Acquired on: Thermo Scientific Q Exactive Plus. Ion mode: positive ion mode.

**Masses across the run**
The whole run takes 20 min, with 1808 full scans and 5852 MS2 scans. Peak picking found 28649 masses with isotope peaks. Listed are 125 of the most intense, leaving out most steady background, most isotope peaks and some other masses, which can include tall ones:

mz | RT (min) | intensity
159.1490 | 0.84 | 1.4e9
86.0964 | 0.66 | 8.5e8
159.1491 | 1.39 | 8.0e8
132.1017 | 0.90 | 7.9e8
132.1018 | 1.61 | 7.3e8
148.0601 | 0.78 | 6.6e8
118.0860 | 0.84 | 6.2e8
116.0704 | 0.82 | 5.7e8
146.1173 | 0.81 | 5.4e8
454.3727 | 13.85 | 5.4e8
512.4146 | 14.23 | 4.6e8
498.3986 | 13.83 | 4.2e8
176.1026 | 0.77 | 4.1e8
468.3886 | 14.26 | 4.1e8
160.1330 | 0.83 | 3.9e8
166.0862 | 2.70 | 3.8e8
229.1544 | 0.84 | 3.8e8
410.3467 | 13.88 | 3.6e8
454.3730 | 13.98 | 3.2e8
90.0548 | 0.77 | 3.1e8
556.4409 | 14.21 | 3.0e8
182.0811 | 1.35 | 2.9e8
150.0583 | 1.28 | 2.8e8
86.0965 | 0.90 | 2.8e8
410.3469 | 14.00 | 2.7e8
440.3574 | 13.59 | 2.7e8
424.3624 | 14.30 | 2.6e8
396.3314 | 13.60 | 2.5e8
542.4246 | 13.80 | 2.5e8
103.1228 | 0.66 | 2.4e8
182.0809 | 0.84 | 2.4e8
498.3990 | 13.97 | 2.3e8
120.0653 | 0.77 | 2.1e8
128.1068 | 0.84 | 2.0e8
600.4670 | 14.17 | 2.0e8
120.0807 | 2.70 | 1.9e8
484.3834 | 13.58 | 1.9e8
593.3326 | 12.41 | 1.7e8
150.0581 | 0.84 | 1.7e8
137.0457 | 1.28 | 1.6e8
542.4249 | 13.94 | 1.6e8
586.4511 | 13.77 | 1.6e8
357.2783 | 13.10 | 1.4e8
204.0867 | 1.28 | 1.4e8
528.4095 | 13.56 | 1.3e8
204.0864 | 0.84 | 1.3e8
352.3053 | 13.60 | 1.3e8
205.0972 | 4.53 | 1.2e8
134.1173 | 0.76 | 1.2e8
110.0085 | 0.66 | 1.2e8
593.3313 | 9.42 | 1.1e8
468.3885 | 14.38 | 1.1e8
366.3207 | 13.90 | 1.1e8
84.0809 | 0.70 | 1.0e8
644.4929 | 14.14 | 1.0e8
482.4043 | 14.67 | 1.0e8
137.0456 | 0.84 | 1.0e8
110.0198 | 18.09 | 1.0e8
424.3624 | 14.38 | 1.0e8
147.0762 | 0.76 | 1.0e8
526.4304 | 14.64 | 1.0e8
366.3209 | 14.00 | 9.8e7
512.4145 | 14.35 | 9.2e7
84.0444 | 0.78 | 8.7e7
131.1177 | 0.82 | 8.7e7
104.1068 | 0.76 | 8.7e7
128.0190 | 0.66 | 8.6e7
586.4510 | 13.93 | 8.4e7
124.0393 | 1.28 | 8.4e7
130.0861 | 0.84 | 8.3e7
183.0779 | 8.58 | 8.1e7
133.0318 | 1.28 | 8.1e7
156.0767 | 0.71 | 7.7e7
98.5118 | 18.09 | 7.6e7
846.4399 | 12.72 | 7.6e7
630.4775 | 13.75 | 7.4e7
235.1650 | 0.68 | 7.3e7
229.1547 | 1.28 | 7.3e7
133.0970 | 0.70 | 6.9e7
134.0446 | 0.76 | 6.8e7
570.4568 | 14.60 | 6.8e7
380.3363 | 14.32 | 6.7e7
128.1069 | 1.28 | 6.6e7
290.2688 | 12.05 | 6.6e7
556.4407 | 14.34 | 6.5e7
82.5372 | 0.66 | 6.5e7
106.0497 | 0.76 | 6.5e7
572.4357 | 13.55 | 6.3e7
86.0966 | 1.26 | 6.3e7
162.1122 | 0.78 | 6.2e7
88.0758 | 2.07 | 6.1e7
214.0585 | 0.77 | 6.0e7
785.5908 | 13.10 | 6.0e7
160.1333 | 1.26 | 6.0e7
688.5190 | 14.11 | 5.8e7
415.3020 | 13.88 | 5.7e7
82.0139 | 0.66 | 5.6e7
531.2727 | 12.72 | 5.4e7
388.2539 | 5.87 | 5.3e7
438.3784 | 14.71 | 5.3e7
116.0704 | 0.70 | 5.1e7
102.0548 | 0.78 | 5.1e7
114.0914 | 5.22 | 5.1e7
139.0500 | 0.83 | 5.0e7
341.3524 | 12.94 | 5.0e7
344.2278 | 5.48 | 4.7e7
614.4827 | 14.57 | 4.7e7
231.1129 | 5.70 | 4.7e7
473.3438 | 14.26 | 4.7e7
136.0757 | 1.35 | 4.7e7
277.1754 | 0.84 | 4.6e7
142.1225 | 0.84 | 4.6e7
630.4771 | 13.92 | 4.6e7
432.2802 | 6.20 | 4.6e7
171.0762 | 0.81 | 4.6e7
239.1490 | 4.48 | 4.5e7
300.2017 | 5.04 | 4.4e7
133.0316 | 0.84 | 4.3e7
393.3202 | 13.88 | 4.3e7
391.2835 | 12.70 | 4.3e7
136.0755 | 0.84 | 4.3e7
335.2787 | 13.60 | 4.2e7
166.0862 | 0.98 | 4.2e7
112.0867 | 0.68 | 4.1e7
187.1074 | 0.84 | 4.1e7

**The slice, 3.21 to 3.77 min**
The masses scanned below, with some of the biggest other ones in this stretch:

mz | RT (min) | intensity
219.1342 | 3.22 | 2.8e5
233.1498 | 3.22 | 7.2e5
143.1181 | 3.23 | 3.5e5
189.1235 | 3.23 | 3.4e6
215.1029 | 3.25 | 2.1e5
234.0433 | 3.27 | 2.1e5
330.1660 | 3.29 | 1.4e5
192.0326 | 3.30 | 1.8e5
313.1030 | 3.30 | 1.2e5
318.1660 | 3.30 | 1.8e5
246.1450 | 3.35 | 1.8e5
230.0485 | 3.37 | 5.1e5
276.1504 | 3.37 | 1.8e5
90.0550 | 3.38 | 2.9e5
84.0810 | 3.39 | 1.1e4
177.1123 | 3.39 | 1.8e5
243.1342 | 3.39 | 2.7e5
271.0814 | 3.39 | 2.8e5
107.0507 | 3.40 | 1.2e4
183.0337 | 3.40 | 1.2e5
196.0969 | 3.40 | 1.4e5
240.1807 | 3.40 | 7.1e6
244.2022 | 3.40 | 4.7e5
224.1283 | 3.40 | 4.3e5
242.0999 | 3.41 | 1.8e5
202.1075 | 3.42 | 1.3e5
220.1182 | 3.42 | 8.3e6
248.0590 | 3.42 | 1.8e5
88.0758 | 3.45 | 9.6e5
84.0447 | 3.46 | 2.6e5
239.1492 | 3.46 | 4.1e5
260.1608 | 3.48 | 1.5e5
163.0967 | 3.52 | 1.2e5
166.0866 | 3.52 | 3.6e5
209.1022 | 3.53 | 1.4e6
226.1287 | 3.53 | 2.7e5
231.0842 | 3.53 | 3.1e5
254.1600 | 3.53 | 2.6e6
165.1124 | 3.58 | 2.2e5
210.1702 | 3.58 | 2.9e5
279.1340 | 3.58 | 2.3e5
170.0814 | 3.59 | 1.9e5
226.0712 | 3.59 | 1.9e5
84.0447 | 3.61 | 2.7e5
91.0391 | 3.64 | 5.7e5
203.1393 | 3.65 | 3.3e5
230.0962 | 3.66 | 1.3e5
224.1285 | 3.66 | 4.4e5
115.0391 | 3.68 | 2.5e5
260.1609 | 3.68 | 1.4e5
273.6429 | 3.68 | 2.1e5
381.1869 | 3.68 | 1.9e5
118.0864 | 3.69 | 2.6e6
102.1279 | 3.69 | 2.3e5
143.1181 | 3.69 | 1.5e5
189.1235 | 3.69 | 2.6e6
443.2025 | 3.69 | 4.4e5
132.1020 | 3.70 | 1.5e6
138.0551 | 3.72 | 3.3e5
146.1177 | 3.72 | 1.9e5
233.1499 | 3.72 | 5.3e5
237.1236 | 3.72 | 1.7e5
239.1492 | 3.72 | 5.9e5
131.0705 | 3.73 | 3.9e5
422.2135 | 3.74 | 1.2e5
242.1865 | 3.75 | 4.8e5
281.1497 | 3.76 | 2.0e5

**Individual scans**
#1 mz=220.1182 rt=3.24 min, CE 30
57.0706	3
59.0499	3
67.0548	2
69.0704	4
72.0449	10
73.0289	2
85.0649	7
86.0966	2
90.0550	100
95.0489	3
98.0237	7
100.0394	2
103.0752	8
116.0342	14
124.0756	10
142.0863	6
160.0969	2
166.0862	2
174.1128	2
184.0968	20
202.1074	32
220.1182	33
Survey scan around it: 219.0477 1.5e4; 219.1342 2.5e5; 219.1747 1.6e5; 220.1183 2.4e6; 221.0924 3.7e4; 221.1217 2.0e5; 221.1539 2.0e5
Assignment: Level 2: pantothenic acid | C9H17NO5 | [M+H]+ | CC(C)(CO)C(O)C(=O)NCCC(=O)O.
Peaks:
- 57.0706 = C4H9+
- 59.0499 = C3H7O+
- 67.0548 = C5H7+
- 69.0704 = C5H9+
- 72.0449 = C3H6NO+
- 73.0289 = C3H5O2+
- 85.0649 = C5H9O+
- 86.0966 = C5H12N+
- 90.0550 = C3H8NO2+
- 95.0489 = C6H7O+
- 98.0237 = C4H4NO2+
- 100.0394 = C4H6NO2+
- 103.0752 = C5H11O2+ from *C(O)C(C)(C)CO
- 116.0342 = C4H6NO3+ from *C(=O)NCCC(=O)O
- 124.0756 = C7H10NO+
- 142.0863 = C7H12NO2+
- 160.0969 = C7H14NO3+ from *CNC(=O)C(O)C(C)(C)CO
- 166.0862 = C9H12NO2+
- 174.1128 = C8H16NO3+
- 184.0968 = C9H14NO3+
- 202.1074 = C9H16NO4+
- 220.1182 = C9H18NO5+ precursor

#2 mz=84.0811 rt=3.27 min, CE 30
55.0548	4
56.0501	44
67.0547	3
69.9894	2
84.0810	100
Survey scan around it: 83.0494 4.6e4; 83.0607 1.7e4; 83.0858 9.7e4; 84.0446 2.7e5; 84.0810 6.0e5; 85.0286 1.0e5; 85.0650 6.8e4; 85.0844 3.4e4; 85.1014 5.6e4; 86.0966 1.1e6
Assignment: Composition C5H10N+; not identified further. (p = 1.00).
Possible structures (probability):
- 21% Prolinol, OCC1CCCN1 as [M+H-H2O]+
- 10% piperidin-3-ol, OC1CCCNC1 as [M+H-H2O]+
- 5% Tetrahydropyridine, C1=CNCCC1 as [M+H]+
- 64% other
Peaks:
- 55.0548 = C4H7+
- 56.0501 = C3H6N+
- 67.0547 = C5H7+
- 84.0810 = C5H10N+ precursor

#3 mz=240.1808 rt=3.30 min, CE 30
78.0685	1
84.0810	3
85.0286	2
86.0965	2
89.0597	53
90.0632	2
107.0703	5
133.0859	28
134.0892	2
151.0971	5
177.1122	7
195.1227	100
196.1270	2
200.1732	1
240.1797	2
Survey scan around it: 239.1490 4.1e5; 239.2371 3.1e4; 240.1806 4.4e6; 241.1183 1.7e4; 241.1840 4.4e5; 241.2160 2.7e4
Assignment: Likely 3,6,9,12-Tetraoxatetradecan-1-ol, CCOCCOCCOCCOCCO (C10H22O5, [M+NH4]+). (p = 0.73). Likely class: Organooxygen compounds.
Possible structures for C10H22O5 [M+NH4]+ (probability):
- 73% 3,6,9,12-Tetraoxatetradecan-1-ol, CCOCCOCCOCCOCCO
- 27% other
Peaks:
- 89.0597 = C4H9O2+
- 107.0703 = C4H11O3+ from *OCCOCCO
- 151.0971 = C6H15O4+ from *OCCOCCOCCO
- 177.1122 = C8H17O4+
- 195.1227 = C8H19O5+
- 240.1797 = C10H26NO5+ precursor

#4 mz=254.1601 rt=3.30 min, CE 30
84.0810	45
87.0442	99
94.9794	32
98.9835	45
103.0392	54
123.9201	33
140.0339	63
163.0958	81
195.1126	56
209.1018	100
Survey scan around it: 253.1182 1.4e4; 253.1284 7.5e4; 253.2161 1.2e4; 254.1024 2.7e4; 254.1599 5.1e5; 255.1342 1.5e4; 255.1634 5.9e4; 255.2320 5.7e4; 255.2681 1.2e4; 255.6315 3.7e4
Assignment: Composition C10H24NO6+; not identified further. A better scan would help confirm this. (p = 0.92).
Peaks:
- 87.0442 = C4H7O2+
- 103.0392 = C4H7O3+
- 163.0958 = C7H15O4+
- 209.1018 = C8H17O6+

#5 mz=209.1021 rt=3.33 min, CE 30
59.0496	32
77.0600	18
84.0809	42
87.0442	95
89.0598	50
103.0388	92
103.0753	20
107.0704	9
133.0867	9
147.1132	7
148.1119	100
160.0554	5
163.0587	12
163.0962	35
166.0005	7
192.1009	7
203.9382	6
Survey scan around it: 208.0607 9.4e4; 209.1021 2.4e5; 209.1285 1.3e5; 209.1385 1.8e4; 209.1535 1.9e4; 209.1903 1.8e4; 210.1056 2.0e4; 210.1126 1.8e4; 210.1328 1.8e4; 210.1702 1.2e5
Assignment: Appears at about the same time as scan 4, whose fragments include this mass, so it may be a piece broken off in the ion source. Going by this scan only: Mass differences fit CH2O2 to 163.0962, C5H8O4 to 77.0600. Low-mass fragments fit 107.0704 C4H11O3+, 103.0753 C5H11O2+, 103.0388 C4H7O3+, 89.0598 C4H9O2+, 87.0442 C4H7O2+, 84.0809 C5H10N+, 77.0600 C3H9O2+, 59.0496 C3H7O+. Commonly read as 89.0598 (polyethylene glycol unit), 84.0809 (lysine or pipecolate immonium), though other structures fit.

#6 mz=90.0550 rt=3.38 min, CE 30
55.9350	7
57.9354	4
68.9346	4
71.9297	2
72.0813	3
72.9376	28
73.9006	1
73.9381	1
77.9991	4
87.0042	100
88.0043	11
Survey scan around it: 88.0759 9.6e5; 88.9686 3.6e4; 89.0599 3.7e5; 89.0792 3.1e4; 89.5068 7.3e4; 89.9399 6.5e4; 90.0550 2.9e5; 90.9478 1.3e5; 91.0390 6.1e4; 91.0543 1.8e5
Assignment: Composition C3H8NO2+; not identified further. Some main peaks are unassigned, so the spectrum may be mixed.

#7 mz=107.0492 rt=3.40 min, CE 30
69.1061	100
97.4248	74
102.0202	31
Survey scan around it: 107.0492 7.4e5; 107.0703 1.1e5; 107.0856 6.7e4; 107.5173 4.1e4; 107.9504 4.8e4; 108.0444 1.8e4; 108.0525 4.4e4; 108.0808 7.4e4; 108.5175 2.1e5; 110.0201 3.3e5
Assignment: Tentative composition C7H7O+. Possibly formed in the source. Some main peaks are unassigned, so the spectrum may be mixed.

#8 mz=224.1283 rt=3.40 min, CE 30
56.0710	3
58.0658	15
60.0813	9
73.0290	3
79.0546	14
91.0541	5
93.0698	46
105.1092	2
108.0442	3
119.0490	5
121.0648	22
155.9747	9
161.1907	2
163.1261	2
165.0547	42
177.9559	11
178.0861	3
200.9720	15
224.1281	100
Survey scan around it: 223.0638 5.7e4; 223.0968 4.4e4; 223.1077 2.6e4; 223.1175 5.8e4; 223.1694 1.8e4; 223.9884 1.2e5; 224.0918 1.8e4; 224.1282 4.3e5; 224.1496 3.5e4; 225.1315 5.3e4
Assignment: Composition C12H18NO3+; not identified further. (p = 1.00).
Peaks:
- 58.0658 = C3H8N+
- 60.0813 = C3H10N+
- 73.0290 = C3H5O2+
- 79.0546 = C6H7+
- 91.0541 = C7H7+
- 93.0698 = C7H9+
- 108.0442 = C6H6NO+
- 119.0490 = C8H7O+
- 121.0648 = C8H9O+
- 165.0547 = C9H9O3+
- 178.0861 = C10H12NO2+
- 224.1281 = C12H18NO3+ precursor

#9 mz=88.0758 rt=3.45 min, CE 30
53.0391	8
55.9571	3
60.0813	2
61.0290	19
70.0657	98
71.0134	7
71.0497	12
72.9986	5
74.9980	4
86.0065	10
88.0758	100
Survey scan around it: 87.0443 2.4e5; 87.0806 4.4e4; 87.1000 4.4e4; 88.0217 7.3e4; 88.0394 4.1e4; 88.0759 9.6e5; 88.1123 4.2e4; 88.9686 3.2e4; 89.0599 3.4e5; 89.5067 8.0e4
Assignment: C4H10NO+; most likely C4H9NO as [M+H]+. No structure assigned. (p = 0.91).
Peaks:
- 53.0391 = C4H5+
- 70.0657 = C4H8N+
- 71.0497 = C4H7O+
- 88.0758 = C4H10NO+ precursor

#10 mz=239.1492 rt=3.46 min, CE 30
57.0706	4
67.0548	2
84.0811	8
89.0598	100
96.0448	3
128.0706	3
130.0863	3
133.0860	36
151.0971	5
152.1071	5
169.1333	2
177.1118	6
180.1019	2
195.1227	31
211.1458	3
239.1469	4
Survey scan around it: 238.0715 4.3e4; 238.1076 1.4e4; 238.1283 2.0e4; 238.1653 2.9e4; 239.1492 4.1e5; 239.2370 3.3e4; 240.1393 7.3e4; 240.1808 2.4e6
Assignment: Likely pentaethylene glycol, OCCOCCOCCOCCOCCO (C10H22O6, [M+H]+). (p = 0.87).
Possible structures for C10H22O6 [M+H]+ (probability):
- 87% pentaethylene glycol, OCCOCCOCCOCCOCCO
- 13% other
Peaks:
- 57.0706 = C4H9+
- 89.0598 = C4H9O2+ from *CCOCCO
- 133.0860 = C6H13O3+ from *CCOCCOCCO
- 151.0971 = C6H15O4+ from *OCCOCCOCCO
- 177.1118 = C8H17O4+ from *CCOCCOCCOCCO
- 195.1227 = C8H19O5+
- 239.1469 = C10H23O6+ precursor

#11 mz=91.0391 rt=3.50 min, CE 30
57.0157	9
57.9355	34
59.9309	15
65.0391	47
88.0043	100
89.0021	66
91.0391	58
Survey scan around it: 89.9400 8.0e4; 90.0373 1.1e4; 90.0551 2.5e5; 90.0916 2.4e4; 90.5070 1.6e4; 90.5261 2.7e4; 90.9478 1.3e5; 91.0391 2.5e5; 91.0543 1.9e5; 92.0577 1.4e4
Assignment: Tentative composition C3H7O3+. The spectrum may be mixed.

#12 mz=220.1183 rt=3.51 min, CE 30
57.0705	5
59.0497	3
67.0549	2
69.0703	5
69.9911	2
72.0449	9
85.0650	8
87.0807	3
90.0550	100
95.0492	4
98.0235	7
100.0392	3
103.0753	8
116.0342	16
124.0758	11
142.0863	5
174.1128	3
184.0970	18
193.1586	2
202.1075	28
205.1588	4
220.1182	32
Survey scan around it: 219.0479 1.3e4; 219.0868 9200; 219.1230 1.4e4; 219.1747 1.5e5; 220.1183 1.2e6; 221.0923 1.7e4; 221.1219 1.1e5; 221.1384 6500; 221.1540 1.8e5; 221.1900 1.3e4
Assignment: [M+H]+, C9H17NO5, CC(C)(CO)C(O)C(=O)NCCC(=O)O, pantothenic acid [level 2].
Peaks:
- 57.0705 = C4H9+
- 59.0497 = C3H7O+
- 67.0549 = C5H7+
- 69.0703 = C5H9+
- 72.0449 = C3H6NO+
- 85.0650 = C5H9O+
- 87.0807 = C5H11O+
- 90.0550 = C3H8NO2+
- 95.0492 = C6H7O+
- 98.0235 = C4H4NO2+
- 100.0392 = C4H6NO2+
- 103.0753 = C5H11O2+ from *C(O)C(C)(C)CO
- 116.0342 = C4H6NO3+ from *C(=O)NCCC(=O)O
- 124.0758 = C7H10NO+
- 142.0863 = C7H12NO2+
- 174.1128 = C8H16NO3+
- 184.0970 = C9H14NO3+
- 202.1075 = C9H16NO4+
- 220.1182 = C9H18NO5+ precursor

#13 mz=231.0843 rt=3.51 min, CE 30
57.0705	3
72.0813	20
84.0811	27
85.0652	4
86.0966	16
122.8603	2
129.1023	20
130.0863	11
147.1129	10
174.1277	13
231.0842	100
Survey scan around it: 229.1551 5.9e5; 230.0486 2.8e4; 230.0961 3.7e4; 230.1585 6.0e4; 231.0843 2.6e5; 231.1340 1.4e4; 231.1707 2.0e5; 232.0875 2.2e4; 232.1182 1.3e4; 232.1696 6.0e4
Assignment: Low-mass fragments fit 85.0652 C5H9O+, 84.0811 C5H10N+, 72.0813 C4H10N+, 57.0705 C4H9+. Commonly read as 84.0811 (lysine or pipecolate immonium), though other structures fit.

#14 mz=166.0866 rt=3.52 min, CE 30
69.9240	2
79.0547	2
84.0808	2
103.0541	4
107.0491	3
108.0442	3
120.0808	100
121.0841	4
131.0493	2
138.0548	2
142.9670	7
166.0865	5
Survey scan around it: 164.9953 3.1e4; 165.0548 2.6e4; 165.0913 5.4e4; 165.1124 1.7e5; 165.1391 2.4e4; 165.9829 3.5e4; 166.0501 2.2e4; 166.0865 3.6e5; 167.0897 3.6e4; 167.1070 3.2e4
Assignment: Composition C9H12NO2+; not identified further. (p = 1.00).
Peaks:
- 120.0808 = C8H10N+
- 166.0865 = C9H12NO2+ precursor

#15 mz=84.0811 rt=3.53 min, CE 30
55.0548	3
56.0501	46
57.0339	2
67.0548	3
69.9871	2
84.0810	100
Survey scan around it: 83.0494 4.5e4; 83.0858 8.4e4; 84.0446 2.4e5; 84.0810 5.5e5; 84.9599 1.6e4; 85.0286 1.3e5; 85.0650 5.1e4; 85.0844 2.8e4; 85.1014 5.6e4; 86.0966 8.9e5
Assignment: Composition C5H10N+; not identified further. (p = 1.00).
Possible structures (probability):
- 21% Prolinol, OCC1CCCN1 as [M+H-H2O]+
- 10% piperidin-3-ol, OC1CCCNC1 as [M+H-H2O]+
- 5% Tetrahydropyridine, C1=CNCCC1 as [M+H]+
- 64% other
Peaks:
- 55.0548 = C4H7+
- 56.0501 = C3H6N+
- 67.0548 = C5H7+
- 84.0810 = C5H10N+ precursor

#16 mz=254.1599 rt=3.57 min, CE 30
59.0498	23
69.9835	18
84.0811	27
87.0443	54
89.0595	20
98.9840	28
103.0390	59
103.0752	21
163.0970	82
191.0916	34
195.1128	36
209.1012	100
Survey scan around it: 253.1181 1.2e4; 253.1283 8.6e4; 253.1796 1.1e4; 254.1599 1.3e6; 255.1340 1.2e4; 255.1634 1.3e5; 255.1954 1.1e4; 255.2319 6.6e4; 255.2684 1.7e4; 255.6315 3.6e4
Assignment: Composition C10H24NO6+; not identified further. (p = 0.98).
Peaks:
- 59.0498 = C3H7O+
- 87.0443 = C4H7O2+
- 89.0595 = C4H9O2+
- 103.0390 = C4H7O3+
- 103.0752 = C5H11O2+
- 163.0970 = C7H15O4+
- 191.0916 = C8H15O5+
- 209.1012 = C8H17O6+

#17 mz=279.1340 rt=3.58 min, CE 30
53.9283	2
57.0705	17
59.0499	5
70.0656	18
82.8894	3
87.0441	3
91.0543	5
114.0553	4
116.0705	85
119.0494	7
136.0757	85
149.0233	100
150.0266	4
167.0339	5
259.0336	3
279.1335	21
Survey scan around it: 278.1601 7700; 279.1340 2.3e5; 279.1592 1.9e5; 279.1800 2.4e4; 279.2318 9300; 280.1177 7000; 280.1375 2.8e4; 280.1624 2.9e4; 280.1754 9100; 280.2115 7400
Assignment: C14H19N2O4+; most likely C14H18N2O4 as [M+H]+. No structure assigned. (p = 0.87).
Possible structures for C14H18N2O4 [M+H]+ (probability):
- 26% tyrosyl-proline, NC(Cc1ccc(O)cc1)C(=O)N1CCCC1C(=O)O
- 74% other
Peaks:
- 57.0705 = C4H9+
- 59.0499 = C3H7O+
- 70.0656 = C4H8N+
- 91.0543 = C7H7+
- 114.0553 = C5H8NO2+
- 116.0705 = C5H10NO2+
- 119.0494 = C8H7O+
- 136.0757 = C8H10NO+
- 149.0233 = C8H5O3+
- 167.0339 = C8H7O4+
- 279.1335 = C14H19N2O4+ precursor

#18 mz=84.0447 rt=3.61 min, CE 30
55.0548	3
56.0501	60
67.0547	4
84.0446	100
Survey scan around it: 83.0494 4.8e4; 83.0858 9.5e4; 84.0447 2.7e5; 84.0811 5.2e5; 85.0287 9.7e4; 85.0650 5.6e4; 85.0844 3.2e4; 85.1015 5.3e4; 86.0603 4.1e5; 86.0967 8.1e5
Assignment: Composition C4H6NO+; not identified further. Possibly formed in the source. (p = 0.99).
Peaks:
- 56.0501 = C3H6N+
- 84.0446 = C4H6NO+ precursor

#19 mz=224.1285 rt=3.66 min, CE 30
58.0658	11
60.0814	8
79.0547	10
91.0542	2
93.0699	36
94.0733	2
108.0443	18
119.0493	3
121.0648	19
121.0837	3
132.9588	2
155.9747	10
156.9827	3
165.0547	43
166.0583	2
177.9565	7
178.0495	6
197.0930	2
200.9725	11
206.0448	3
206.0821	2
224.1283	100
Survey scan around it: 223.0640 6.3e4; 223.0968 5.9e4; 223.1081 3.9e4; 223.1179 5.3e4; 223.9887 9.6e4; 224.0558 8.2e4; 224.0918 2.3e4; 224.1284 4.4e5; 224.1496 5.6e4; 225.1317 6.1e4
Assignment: Composition C12H18NO3+; not identified further. (p = 1.00).
Peaks:
- 58.0658 = C3H8N+
- 60.0814 = C3H10N+
- 79.0547 = C6H7+
- 91.0542 = C7H7+
- 93.0699 = C7H9+
- 108.0443 = C6H6NO+
- 119.0493 = C8H7O+
- 121.0648 = C8H9O+
- 165.0547 = C9H9O3+
- 224.1283 = C12H18NO3+ precursor

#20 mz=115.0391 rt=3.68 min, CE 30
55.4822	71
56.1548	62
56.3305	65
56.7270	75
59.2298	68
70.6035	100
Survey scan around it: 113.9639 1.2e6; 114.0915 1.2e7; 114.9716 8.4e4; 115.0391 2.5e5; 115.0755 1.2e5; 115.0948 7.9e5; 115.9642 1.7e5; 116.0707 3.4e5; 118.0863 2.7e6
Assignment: Tentative composition C5H7O3+. Possibly formed in the source. Some main peaks are unassigned, so the spectrum may be mixed. The spectrum may be mixed.

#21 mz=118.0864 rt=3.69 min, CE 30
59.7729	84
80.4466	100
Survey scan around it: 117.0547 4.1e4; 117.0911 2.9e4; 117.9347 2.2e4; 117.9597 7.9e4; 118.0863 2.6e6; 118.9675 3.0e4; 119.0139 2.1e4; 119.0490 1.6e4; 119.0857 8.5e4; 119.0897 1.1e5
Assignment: Tentative composition C5H12NO2+. A better scan would help confirm this. Some main peaks are unassigned, so the spectrum may be mixed.

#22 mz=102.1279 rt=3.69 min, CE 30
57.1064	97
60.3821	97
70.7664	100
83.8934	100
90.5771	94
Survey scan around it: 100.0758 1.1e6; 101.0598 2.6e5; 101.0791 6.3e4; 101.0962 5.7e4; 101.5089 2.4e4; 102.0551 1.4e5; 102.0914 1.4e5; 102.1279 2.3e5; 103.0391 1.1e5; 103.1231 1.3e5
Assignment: Tentative composition C6H16N+. A better scan would help confirm this. Some main peaks are unassigned, so the spectrum may be mixed. The spectrum may be mixed.

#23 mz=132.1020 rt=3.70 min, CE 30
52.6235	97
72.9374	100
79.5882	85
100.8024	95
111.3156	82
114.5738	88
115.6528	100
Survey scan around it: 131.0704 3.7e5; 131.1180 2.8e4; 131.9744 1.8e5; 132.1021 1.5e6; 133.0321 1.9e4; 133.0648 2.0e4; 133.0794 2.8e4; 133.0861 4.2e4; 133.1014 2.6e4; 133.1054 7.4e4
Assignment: Composition C6H14NO2+; not identified further. A better scan would help confirm this. Some main peaks are unassigned, so the spectrum may be mixed.

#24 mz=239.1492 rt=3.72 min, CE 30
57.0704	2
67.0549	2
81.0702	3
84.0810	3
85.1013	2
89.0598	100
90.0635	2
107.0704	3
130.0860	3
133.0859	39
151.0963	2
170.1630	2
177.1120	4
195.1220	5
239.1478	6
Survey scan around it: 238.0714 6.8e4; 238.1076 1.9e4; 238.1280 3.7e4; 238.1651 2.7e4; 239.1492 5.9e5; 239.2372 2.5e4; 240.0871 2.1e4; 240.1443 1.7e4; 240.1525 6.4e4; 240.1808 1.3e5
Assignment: Composition C10H23O6+; not identified further. (p = 1.00).
Peaks:
- 89.0598 = C4H9O2+
- 133.0859 = C6H13O3+
- 195.1220 = C8H19O5+
- 239.1478 = C10H23O6+ precursor

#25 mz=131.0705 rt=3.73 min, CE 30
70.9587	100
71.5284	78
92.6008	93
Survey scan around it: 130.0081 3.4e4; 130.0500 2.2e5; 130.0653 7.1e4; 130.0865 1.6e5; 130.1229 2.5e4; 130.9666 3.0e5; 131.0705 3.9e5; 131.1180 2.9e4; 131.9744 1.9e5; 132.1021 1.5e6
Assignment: Tentative composition C6H11O3+. A better scan would help confirm this. Some main peaks are unassigned, so the spectrum may be mixed.

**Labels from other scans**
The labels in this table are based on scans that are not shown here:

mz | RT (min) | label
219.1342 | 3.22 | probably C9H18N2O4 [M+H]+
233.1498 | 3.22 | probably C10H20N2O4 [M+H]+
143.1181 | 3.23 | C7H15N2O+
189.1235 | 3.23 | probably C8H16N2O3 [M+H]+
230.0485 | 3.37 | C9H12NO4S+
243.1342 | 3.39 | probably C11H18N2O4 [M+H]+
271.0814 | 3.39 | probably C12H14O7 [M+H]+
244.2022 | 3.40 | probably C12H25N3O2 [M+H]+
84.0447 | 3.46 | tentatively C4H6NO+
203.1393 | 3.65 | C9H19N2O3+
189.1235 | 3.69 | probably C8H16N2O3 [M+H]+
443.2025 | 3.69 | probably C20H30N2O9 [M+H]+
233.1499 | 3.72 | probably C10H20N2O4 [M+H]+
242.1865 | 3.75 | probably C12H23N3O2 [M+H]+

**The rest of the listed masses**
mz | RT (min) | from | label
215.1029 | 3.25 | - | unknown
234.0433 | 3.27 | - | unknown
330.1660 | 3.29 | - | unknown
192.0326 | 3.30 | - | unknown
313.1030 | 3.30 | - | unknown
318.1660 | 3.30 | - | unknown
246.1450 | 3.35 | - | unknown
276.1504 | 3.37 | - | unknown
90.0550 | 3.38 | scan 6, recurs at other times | probably C3H8NO2+ (the spectrum may be mixed) (perhaps background, or a peak's tail)
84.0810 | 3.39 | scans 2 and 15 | C5H10N+
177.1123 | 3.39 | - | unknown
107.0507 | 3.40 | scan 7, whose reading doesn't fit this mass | unknown
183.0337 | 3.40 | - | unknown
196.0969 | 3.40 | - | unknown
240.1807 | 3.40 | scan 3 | likely 3,6,9,12-Tetraoxatetradecan-1-ol, C10H22O5 [M+NH4]+, usually a lab contaminant
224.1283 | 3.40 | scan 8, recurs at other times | C12H18NO3+ (perhaps background, or a peak's tail)
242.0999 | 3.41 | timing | probably [M+Na]+ of the molecule that gives 220.1182 (putatively pantothenic acid)
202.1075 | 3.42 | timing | probably [M+H-H2O]+ of the molecule that gives 220.1182 (putatively pantothenic acid)
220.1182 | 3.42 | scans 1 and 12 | putatively pantothenic acid, C9H17NO5 [M+H]+
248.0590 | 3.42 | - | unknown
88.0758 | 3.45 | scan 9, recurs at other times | probably C4H9NO [M+H]+ (perhaps background, or a peak's tail)
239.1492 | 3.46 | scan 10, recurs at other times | likely pentaethylene glycol, C10H22O6 [M+H]+, usually a lab contaminant (perhaps background, or a peak's tail)
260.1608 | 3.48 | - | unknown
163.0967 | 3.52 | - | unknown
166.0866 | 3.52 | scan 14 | C9H12NO2+
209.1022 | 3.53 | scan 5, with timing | probably an in-source fragment of the molecule that gives 254.1600 (C10H24NO6+)
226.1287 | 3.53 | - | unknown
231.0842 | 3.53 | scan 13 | unknown
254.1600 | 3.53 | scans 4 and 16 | probably C10H24NO6+
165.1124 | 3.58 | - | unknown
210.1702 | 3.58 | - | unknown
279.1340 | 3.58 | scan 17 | probably C14H18N2O4 [M+H]+
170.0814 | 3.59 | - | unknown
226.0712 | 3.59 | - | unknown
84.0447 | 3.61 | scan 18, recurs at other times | C4H6NO+ (perhaps background, or a peak's tail)
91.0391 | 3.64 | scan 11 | tentatively C3H7O3+ (the spectrum may be mixed)
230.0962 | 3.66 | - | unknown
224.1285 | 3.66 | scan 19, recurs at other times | C12H18NO3+ (perhaps background, or a peak's tail)
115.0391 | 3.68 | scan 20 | tentatively C5H7O3+ (the spectrum may be mixed)
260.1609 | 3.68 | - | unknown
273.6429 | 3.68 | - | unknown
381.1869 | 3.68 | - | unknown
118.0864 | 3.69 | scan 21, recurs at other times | tentatively C5H12NO2+ (the spectrum may be mixed) (perhaps background, or a peak's tail)
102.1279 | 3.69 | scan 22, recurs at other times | tentatively C6H16N+ (the spectrum may be mixed) (perhaps background, or a peak's tail)
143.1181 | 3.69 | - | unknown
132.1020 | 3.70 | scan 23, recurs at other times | probably C6H14NO2+ (the spectrum may be mixed) (perhaps background, or a peak's tail)
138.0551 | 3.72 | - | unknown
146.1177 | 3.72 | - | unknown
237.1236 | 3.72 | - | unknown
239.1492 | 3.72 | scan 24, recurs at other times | C10H23O6+ (perhaps background, or a peak's tail)
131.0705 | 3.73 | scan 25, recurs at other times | tentatively C6H11O3+ (the spectrum may be mixed) (perhaps background, or a peak's tail)
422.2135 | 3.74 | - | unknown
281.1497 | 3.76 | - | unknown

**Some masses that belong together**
- At 3.42 min, 3 masses probably come from one molecule, putatively pantothenic acid (C9H17NO5): 220.1182 [M+H]+, 242.0999 [M+Na]+ and 202.1075 [M+H-H2O]+.